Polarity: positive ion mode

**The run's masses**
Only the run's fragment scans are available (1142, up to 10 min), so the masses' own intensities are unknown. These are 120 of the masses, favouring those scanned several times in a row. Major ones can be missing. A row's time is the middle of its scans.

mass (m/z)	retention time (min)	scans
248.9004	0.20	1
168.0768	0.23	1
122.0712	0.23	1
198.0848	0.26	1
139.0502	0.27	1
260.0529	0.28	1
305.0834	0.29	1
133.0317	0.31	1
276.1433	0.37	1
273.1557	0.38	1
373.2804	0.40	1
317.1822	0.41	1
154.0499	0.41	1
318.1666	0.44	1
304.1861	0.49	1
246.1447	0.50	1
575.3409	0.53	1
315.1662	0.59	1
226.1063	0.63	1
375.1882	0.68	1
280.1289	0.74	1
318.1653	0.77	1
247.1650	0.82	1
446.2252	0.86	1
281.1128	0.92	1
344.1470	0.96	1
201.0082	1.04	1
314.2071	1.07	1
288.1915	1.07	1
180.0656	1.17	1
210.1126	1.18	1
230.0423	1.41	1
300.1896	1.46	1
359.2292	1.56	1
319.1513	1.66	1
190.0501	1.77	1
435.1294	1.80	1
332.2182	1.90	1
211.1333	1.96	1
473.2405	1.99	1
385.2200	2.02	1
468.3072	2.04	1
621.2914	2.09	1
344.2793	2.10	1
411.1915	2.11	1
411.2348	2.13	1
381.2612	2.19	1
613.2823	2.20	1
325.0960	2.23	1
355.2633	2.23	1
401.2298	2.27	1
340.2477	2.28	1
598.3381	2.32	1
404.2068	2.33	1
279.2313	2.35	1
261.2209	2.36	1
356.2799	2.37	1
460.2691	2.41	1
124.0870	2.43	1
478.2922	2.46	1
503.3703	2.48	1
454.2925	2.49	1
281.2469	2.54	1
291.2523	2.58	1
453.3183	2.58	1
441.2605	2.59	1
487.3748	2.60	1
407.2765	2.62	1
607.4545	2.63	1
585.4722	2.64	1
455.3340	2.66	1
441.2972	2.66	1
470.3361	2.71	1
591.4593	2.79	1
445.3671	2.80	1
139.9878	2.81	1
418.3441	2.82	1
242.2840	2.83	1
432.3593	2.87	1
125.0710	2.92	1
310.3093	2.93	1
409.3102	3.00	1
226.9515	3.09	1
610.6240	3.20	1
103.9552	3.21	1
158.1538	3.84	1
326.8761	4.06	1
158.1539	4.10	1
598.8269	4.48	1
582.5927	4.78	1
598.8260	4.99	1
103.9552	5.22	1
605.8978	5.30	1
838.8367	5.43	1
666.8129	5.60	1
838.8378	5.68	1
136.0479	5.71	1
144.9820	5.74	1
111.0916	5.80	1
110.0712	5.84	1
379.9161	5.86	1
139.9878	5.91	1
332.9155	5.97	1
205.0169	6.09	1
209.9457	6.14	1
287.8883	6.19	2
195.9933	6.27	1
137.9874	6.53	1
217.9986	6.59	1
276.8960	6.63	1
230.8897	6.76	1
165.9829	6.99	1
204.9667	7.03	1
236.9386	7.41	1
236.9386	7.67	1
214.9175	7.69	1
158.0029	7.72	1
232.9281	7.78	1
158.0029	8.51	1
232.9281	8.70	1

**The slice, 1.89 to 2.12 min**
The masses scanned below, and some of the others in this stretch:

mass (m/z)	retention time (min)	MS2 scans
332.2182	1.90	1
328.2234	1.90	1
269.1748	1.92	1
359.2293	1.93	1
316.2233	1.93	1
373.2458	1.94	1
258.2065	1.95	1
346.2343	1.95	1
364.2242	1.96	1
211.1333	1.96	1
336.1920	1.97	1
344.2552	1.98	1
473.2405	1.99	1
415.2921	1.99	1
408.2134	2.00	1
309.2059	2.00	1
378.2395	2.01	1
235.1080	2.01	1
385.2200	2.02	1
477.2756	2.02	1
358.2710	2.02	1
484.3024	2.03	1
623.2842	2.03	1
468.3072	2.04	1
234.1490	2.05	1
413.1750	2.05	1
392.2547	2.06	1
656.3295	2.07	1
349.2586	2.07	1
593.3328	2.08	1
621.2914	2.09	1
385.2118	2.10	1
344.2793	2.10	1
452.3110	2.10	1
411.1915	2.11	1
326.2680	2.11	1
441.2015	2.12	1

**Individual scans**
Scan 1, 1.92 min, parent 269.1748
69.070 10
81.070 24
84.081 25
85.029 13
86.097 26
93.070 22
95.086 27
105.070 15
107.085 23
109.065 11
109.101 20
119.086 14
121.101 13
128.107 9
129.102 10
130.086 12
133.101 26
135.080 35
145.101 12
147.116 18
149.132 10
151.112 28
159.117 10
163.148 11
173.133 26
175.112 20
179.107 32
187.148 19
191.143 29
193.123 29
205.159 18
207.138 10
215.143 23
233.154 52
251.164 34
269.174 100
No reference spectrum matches. No formula scored well. Mass differences fit H2O to 251.164, 2 H2O to 233.154, 3 H2O to 215.143, CH2O2 + H2O to 205.159. Small ions: 163.148 C12H19+, 151.112 C10H15O+, 149.132 C11H17+, 135.080 C9H11O+, 133.101 C10H13+, 121.101 C9H13+, 119.086 C9H11+, 109.101 C8H13+, 109.065 C7H9O+, 107.085 C8H11+, 105.070 C8H9+, 95.086 C7H11+, 93.070 C7H9+, 86.097 C5H12N+, 85.029 C4H5O2+, 84.081 C5H10N+, 81.070 C6H9+, 69.070 C5H9+. Possible markers: 86.097 (leucine or isoleucine immonium), 84.081 (lysine or pipecolate immonium).

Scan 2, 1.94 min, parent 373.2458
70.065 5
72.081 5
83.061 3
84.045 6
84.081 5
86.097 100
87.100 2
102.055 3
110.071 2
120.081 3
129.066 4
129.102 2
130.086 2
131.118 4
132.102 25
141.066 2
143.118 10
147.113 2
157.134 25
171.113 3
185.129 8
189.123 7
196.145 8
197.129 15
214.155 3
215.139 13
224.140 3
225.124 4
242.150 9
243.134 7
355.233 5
[M+H]+ of C17H32N4O5; a weak lead is Gln-Leu-Ile, CCC(C)C(NC(=O)C(CC(C)C)NC(=O)C(N)CCC(N)=O)C(=O)O or something close to it. Likely class: Carboxylic acids and derivatives.
Annotated peaks: m/z 355.233 C17H31N4O4+ (H2O lost); m/z 243.134 C11H19N2O4+ (C6H14N2O lost); m/z 242.150 C11H20N3O3+ (C6H13NO2 lost); m/z 225.124 C11H17N2O3+ (C6H16N2O2 lost); m/z 215.139 C10H19N2O3+ (C7H14N2O2 lost); m/z 197.129 C10H17N2O2+ (C7H16N2O3 lost); m/z 196.145 C10H18N3O+ (C7H15NO4 lost); m/z 189.123 C8H17N2O3+ (C9H16N2O2 lost); m/z 185.129 C9H17N2O2+ (C8H16N2O3 lost); m/z 157.134 C8H17N2O+; m/z 143.118 C7H15N2O+; m/z 132.102 C6H14NO2+; m/z 86.097 C5H12N+; m/z 84.081 C5H10N+; m/z 84.045 C4H6NO+; m/z 72.081 C4H10N+; m/z 70.065 C4H8N+

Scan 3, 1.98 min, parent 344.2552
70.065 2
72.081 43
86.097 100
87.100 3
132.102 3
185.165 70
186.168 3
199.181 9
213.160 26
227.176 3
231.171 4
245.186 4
C17H34N3O4+; most likely C17H33N3O4 as [M+H]+. No structure assigned. Likely class: Polypeptides.
Annotated peaks: m/z 245.186 C12H25N2O3+ (C5H9NO lost); m/z 231.171 C11H23N2O3+ (C6H11NO lost); m/z 213.160 C11H21N2O2+ (C6H13NO2 lost); m/z 199.181 C11H23N2O+ (C6H11NO3 lost); m/z 185.165 C10H21N2O+ (C7H13NO3 lost); m/z 86.097 C5H12N+; m/z 72.081 C4H10N+
Candidates for C17H33N3O4 [M+H]+, with the chance of each: Val-Ile-Ile, CCC(C)C(NC(=O)C(NC(=O)C(N)C(C)C)C(C)CC)C(=O)O (0.06); Val-Ile-Leu, CCC(C)C(NC(=O)C(N)C(C)C)C(=O)NC(CC(C)C)C(=O)O (0.04); Val-Leu-Ile, CCC(C)C(NC(=O)C(CC(C)C)NC(=O)C(N)C(C)C)C(=O)O (0.03); other (0.87)

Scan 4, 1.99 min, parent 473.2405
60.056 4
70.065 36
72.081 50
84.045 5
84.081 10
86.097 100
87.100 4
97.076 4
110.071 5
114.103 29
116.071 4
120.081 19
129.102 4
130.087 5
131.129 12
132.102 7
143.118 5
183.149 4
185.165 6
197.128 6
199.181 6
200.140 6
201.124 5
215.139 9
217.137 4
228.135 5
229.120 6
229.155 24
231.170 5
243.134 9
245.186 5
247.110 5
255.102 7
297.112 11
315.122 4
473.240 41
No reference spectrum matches. No formula scored well. Small ions: 132.102 C6H14NO2+, 131.129 C5H15N4+, 120.081 C8H10N+, 114.103 C5H12N3+, 86.097 C5H12N+, 84.081 C5H10N+, 84.045 C4H6NO+, 72.081 C4H10N+, 70.065 C4H8N+. Possible markers: 120.081 (phenylalanine immonium), 86.097 (leucine or isoleucine immonium), 70.065 (proline immonium).

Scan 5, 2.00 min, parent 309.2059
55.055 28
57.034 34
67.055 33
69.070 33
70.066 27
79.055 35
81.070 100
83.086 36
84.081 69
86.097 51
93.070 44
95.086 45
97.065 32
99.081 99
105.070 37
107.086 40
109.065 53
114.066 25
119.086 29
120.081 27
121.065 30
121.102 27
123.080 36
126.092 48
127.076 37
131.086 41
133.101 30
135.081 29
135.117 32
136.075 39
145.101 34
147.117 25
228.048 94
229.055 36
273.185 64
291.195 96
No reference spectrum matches. No formula scored well. Mass differences fit H2O to 291.195, 2 H2O to 273.185. Small ions: 147.117 C11H15+, 145.101 C11H13+, 135.117 C10H15+, 135.081 C9H11O+, 133.101 C10H13+, 131.086 C10H11+, 127.076 C7H11O2+, 121.102 C9H13+, 121.065 C8H9O+, 120.081 C8H10N+, 119.086 C9H11+, 109.065 C7H9O+, 107.086 C8H11+, 105.070 C8H9+, 99.081 C6H11O+, 97.065 C6H9O+, 95.086 C7H11+, 93.070 C7H9+, 86.097 C5H12N+, 84.081 C5H10N+, 83.086 C6H11+, 81.070 C6H9+, 79.055 C6H7+, 70.066 C4H8N+, 69.070 C5H9+, 67.055 C5H7+, 57.034 C3H5O+, 55.055 C4H7+. Possible markers: 120.081 (phenylalanine immonium), 86.097 (leucine or isoleucine immonium), 84.081 (lysine or pipecolate immonium).

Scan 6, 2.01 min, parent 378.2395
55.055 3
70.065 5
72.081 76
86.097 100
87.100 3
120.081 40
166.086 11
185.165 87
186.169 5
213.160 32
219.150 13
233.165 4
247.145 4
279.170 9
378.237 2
C20H32N3O4+; most likely C20H31N3O4 as [M+H]+. No structure assigned. Likely class: Polypeptides.
Annotated peaks: m/z 378.237 C20H32N3O4+ (precursor); m/z 279.170 C15H23N2O3+ (C5H9NO lost); m/z 233.165 C14H21N2O+ (C6H11NO3 lost); m/z 219.150 C13H19N2O+ (C7H13NO3 lost); m/z 213.160 C11H21N2O2+ (C9H11NO2 lost); m/z 185.165 C10H21N2O+ (C10H11NO3 lost); m/z 166.086 C9H12NO2+; m/z 120.081 C8H10N+; m/z 86.097 C5H12N+; m/z 72.081 C4H10N+; m/z 70.065 C4H8N+
Candidates for C20H31N3O4 [M+H]+, with the chance of each: Val-Leu-Phe, CC(C)CC(NC(=O)C(N)C(C)C)C(=O)NC(Cc1ccccc1)C(=O)O (0.19); Val-Ile-Phe, CCC(C)C(NC(=O)C(N)C(C)C)C(=O)NC(Cc1ccccc1)C(=O)O (0.08); other (0.73)

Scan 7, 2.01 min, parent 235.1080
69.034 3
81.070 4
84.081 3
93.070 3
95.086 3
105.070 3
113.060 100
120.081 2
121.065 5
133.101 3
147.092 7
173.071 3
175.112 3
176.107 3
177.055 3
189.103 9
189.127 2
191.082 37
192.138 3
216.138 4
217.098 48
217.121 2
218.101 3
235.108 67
Tentative composition C12H15N2O3+. This spectrum alone may not be enough to confirm it.
Annotated peaks: m/z 235.108 C12H15N2O3+ (precursor); m/z 217.098 C12H13N2O2+ (H2O lost); m/z 191.082 C10H11N2O2+ (C2H4O lost); m/z 189.103 C11H13N2O+ (CH2O2 lost); m/z 147.092 C9H11N2+ (C3H4O3 lost); m/z 121.065 C8H9O+ (C4H6N2O2 lost); m/z 113.060 C6H9O2+ (C6H6N2O lost)
Candidates for C12H14N2O3 [M+H]+, with the chance of each: 6-methyl-4-morpholin-4-yl-1H-furo[3,4-c]pyridin-3-one, Cc1cc2c(c(N3CCOCC3)n1)C(=O)OC2 (0.08); 4-(2-hydroxyethyl)-6,7-dimethyl-1H-quinoxaline-2,3-dione, Cc1cc2[nH]c(=O)c(=O)n(CCO)c2cc1C (0.06); other (0.86)

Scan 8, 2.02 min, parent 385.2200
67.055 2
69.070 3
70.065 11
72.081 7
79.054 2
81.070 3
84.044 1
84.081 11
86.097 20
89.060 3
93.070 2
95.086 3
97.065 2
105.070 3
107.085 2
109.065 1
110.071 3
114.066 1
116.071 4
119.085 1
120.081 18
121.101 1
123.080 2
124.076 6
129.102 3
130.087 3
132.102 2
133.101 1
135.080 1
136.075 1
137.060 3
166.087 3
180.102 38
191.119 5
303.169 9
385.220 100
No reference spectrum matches. No formula scored well. Small ions: 137.060 C8H9O2+, 130.087 C6H12NO2+, 124.076 C7H10NO+, 120.081 C8H10N+, 116.071 C5H10NO2+, 110.071 C5H8N3+, 105.070 C8H9+, 95.086 C7H11+, 89.060 C4H9O2+, 86.097 C5H12N+, 84.081 C5H10N+, 81.070 C6H9+, 72.081 C4H10N+, 70.065 C4H8N+, 69.070 C5H9+. Possible markers: 120.081 (phenylalanine immonium), 86.097 (leucine or isoleucine immonium), 84.081 (lysine or pipecolate immonium).

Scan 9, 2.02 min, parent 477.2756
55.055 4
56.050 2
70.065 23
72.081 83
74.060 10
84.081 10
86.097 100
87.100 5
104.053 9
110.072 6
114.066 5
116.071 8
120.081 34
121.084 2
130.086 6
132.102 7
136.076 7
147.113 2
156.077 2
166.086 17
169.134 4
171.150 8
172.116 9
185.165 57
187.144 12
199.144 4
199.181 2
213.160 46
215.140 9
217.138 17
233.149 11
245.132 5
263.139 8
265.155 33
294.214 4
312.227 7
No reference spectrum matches. Candidate ion formulas, none certain: C29H37N2O4+, score 0.13. Small ions: 171.150 C9H19N2O+, 136.076 C8H10NO+, 132.102 C6H14NO2+, 130.086 C6H12NO2+, 120.081 C8H10N+, 116.071 C5H10NO2+, 86.097 C5H12N+, 84.081 C5H10N+, 74.060 C3H8NO+, 72.081 C4H10N+, 70.065 C4H8N+. Possible markers: 120.081 (phenylalanine immonium), 86.097 (leucine or isoleucine immonium), 70.065 (proline immonium).

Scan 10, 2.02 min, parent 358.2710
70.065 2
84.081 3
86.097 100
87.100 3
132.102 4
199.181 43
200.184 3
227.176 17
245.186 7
C18H36N3O4+; most likely C18H35N3O4 as [M+H]+. No structure assigned.
Annotated peaks: m/z 245.186 C12H25N2O3+ (C6H11NO lost); m/z 227.176 C12H23N2O2+ (C6H13NO2 lost); m/z 199.181 C11H23N2O+ (C7H13NO3 lost); m/z 86.097 C5H12N+
Candidates for C18H35N3O4 [M+H]+, with the chance of each: Leu-leu-leu, CC(C)CC(N)C(=O)NC(CC(C)C)C(=O)NC(CC(C)C)C(=O)O (0.15); Ile-Ile-Ile, CCC(C)C(N)C(=O)NC(C(=O)NC(C(=O)O)C(C)CC)C(C)CC (0.04); other (0.81)

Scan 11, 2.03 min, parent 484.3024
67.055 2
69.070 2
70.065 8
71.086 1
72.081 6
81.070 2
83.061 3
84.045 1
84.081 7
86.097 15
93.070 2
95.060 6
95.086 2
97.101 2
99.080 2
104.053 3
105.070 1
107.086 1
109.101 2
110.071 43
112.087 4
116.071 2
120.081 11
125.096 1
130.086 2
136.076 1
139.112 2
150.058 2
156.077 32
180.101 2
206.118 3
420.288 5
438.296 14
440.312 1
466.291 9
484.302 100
Tentative composition C24H42N3O7+.
Annotated peaks: m/z 484.302 C24H42N3O7+ (precursor); m/z 466.291 C24H40N3O6+ (H2O lost); m/z 438.296 C23H40N3O5+ (CH2O2 lost); m/z 206.118 C12H16NO2+; m/z 180.101 C10H14NO2+; m/z 156.077 C6H10N3O2+; m/z 139.112 C9H15O+; m/z 130.086 C6H12NO2+; m/z 120.081 C8H10N+; m/z 116.071 C5H10NO2+; m/z 112.087 C5H10N3+; m/z 110.071 C5H8N3+; m/z 109.101 C8H13+; m/z 99.080 C6H11O+; m/z 97.101 C7H13+; m/z 95.086 C7H11+; m/z 95.060 C5H7N2+; m/z 93.070 C7H9+; m/z 86.097 C5H12N+; m/z 84.081 C5H10N+; m/z 83.061 C4H7N2+; m/z 81.070 C6H9+; m/z 72.081 C4H10N+; m/z 70.065 C4H8N+; m/z 67.055 C5H7+

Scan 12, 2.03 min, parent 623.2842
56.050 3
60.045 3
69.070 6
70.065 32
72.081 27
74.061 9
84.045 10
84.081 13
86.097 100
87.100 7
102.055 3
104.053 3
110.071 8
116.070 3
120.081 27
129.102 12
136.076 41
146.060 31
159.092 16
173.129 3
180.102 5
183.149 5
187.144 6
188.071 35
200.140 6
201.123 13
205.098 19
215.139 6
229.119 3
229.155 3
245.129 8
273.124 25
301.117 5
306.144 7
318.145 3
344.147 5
Tentative composition C31H39N6O8+.
Annotated peaks: m/z 306.144 C15H20N3O4+; m/z 273.124 C15H17N2O3+; m/z 245.129 C14H17N2O2+; m/z 215.139 C10H19N2O3+; m/z 205.098 C11H13N2O2+; m/z 201.123 C9H17N2O3+; m/z 200.140 C9H18N3O2+; m/z 188.071 C11H10NO2+; m/z 187.144 C9H19N2O2+; m/z 183.149 C10H19N2O+; m/z 180.102 C10H14NO2+; m/z 159.092 C10H11N2+; m/z 146.060 C9H8NO+; m/z 136.076 C8H10NO+; m/z 129.102 C6H13N2O+; m/z 120.081 C8H10N+; m/z 110.071 C5H8N3+; m/z 86.097 C5H12N+; m/z 84.081 C5H10N+; m/z 84.045 C4H6NO+; m/z 74.061 C3H8NO+; m/z 72.081 C4H10N+; m/z 70.065 C4H8N+; m/z 69.070 C5H9+

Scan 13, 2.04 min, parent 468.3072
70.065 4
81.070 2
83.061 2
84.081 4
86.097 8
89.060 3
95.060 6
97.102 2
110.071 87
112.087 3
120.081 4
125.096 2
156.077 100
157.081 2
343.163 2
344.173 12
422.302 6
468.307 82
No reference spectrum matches. Candidate ion formulas, none certain: C24H42N3O6+, score 0.87. The first would be C24H41N3O6 as [M+H]+. Under C24H42N3O6+: fragment formulas: 422.302 C23H40N3O4+, 156.077 C6H10N3O2+, 120.081 C8H10N+, 110.071 C5H8N3+, 95.060 C5H7N2+, 86.097 C5H12N+.

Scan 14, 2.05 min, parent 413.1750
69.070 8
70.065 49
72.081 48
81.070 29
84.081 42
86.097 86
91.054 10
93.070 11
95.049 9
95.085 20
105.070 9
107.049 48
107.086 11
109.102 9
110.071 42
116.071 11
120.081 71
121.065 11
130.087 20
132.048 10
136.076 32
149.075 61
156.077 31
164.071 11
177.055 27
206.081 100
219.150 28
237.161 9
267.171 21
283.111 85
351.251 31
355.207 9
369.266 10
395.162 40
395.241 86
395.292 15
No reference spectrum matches. No formula scored well. Small ions: 156.077 C6H10N3O2+, 136.076 C8H10NO+, 130.087 C6H12NO2+, 121.065 C8H9O+, 120.081 C8H10N+, 116.071 C5H10NO2+, 110.071 C5H8N3+, 109.102 C8H13+, 107.086 C8H11+, 107.049 C7H7O+, 105.070 C8H9+, 95.085 C7H11+, 95.049 C6H7O+, 93.070 C7H9+, 91.054 C7H7+, 86.097 C5H12N+, 84.081 C5H10N+, 81.070 C6H9+, 72.081 C4H10N+, 70.065 C4H8N+, 69.070 C5H9+. Possible markers: 136.076 (tyrosine immonium), 120.081 (phenylalanine immonium), 110.071 (histidine immonium).

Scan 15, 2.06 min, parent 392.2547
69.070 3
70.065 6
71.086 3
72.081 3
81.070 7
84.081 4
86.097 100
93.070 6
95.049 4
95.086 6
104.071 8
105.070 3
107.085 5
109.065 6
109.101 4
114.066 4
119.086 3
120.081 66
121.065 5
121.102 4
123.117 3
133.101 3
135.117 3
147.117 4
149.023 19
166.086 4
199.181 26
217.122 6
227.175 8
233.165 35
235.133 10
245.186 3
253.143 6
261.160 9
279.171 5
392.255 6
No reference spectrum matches. Candidate ion formulas, none certain: C21H34N3O4+, score 0.61. The first would be C21H33N3O4 as [M+H]+. Under C21H34N3O4+: fragment formulas: 279.171 C15H23N2O3+, 261.160 C15H21N2O2+, 253.143 C14H21O4+, 235.133 C14H19O3+, 233.165 C14H21N2O+, 227.175 C12H23N2O2+, 217.122 C14H17O2+, 199.181 C11H23N2O+, 166.086 C9H12NO2+, 149.023 C8H5O3+, 121.102 C9H13+, 121.065 C8H9O+, 120.081 C8H10N+, 114.066 C4H8N3O+, 109.101 C8H13+, 109.065 C7H9O+, 107.085 C8H11+, 104.071 C4H10NO2+, 95.086 C7H11+, 93.070 C7H9+, 86.097 C5H12N+, 84.081 C5H10N+, 81.070 C6H9+, 70.065 C4H8N+.

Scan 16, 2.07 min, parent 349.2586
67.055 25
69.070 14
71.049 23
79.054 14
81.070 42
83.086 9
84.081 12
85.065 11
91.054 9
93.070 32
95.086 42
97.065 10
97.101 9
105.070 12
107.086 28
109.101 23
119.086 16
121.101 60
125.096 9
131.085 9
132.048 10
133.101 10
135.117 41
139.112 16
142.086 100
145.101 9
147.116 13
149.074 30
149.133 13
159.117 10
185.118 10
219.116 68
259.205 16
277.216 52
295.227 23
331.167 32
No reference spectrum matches. No formula scored well. Mass differences fit 3 H2O to 295.227. Small ions: 149.133 C11H17+, 147.116 C11H15+, 145.101 C11H13+, 142.086 C7H12NO2+, 139.112 C9H15O+, 135.117 C10H15+, 133.101 C10H13+, 131.085 C10H11+, 125.096 C8H13O+, 121.101 C9H13+, 119.086 C9H11+, 109.101 C8H13+, 107.086 C8H11+, 105.070 C8H9+, 97.101 C7H13+, 97.065 C6H9O+, 95.086 C7H11+, 93.070 C7H9+, 91.054 C7H7+, 85.065 C5H9O+, 84.081 C5H10N+, 83.086 C6H11+, 81.070 C6H9+, 79.054 C6H7+, 71.049 C4H7O+, 69.070 C5H9+, 67.055 C5H7+.

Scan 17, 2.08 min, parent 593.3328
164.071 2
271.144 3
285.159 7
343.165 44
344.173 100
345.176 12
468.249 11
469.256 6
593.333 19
C33H45N4O6+; most likely C33H44N4O6 as [M+H]+. No structure assigned.
Annotated peaks: m/z 593.333 C33H45N4O6+ (precursor); m/z 468.249 C26H34N3O5+ (C7H11NO lost); m/z 344.173 C19H24N2O4+•; m/z 343.165 C19H23N2O4+; m/z 285.159 C17H21N2O2+
Candidates for C33H44N4O6 [M+H]+, with the chance of each: CCC1=C(C)C(Cc2[nH]c(C=C3N=C(CC4NC(=O)C(C)C4CC)C(C)=C3CCC(=O)O)c(CCC(=O)O)c2C)NC1=O (in silico) (0.16); other (0.84)

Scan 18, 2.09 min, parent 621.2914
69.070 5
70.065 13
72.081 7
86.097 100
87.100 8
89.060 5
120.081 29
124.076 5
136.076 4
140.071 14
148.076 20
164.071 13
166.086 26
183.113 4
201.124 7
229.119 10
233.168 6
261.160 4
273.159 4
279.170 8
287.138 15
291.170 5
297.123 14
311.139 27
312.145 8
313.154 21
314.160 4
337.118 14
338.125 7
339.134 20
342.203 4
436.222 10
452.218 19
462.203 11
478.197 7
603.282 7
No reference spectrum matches. Candidate ion formulas, none certain: C33H41N4O8+, score 0.13. Small ions: 140.071 C7H10NO2+, 120.081 C8H10N+, 86.097 C5H12N+, 72.081 C4H10N+, 70.065 C4H8N+. Possible markers: 120.081 (phenylalanine immonium), 86.097 (leucine or isoleucine immonium).

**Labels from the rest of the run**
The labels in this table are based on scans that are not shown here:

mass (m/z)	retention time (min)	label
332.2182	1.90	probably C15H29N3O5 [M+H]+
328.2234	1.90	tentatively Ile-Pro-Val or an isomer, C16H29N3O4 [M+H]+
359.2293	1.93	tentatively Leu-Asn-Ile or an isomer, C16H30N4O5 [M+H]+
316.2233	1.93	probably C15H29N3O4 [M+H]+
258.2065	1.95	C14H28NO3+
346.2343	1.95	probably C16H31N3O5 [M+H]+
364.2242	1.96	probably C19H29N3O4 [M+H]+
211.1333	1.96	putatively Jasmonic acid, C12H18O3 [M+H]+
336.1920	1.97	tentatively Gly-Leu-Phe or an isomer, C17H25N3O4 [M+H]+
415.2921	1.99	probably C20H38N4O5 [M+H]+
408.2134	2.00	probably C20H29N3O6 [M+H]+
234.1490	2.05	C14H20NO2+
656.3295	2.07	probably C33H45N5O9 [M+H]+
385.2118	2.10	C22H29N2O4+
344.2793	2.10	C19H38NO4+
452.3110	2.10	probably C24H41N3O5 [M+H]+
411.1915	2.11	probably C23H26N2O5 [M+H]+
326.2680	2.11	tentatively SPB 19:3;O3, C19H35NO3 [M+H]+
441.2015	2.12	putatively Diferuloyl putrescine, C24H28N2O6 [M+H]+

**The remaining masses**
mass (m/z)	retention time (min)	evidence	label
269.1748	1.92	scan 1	unlabelled
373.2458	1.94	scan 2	tentatively Gln-Leu-Ile or an isomer, C17H32N4O5 [M+H]+
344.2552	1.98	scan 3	probably C17H33N3O4 [M+H]+
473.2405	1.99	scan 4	unlabelled
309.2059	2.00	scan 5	unlabelled
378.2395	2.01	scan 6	probably C20H31N3O4 [M+H]+
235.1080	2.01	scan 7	tentatively C12H15N2O3+
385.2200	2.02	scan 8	unlabelled
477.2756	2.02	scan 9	unlabelled
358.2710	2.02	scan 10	probably C18H35N3O4 [M+H]+
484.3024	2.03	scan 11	tentatively C24H42N3O7+
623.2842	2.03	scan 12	tentatively C31H39N6O8+
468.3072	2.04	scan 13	unlabelled
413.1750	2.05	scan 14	unlabelled
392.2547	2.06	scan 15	unlabelled
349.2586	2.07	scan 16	unlabelled
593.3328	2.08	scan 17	probably C33H44N4O6 [M+H]+
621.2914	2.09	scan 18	unlabelled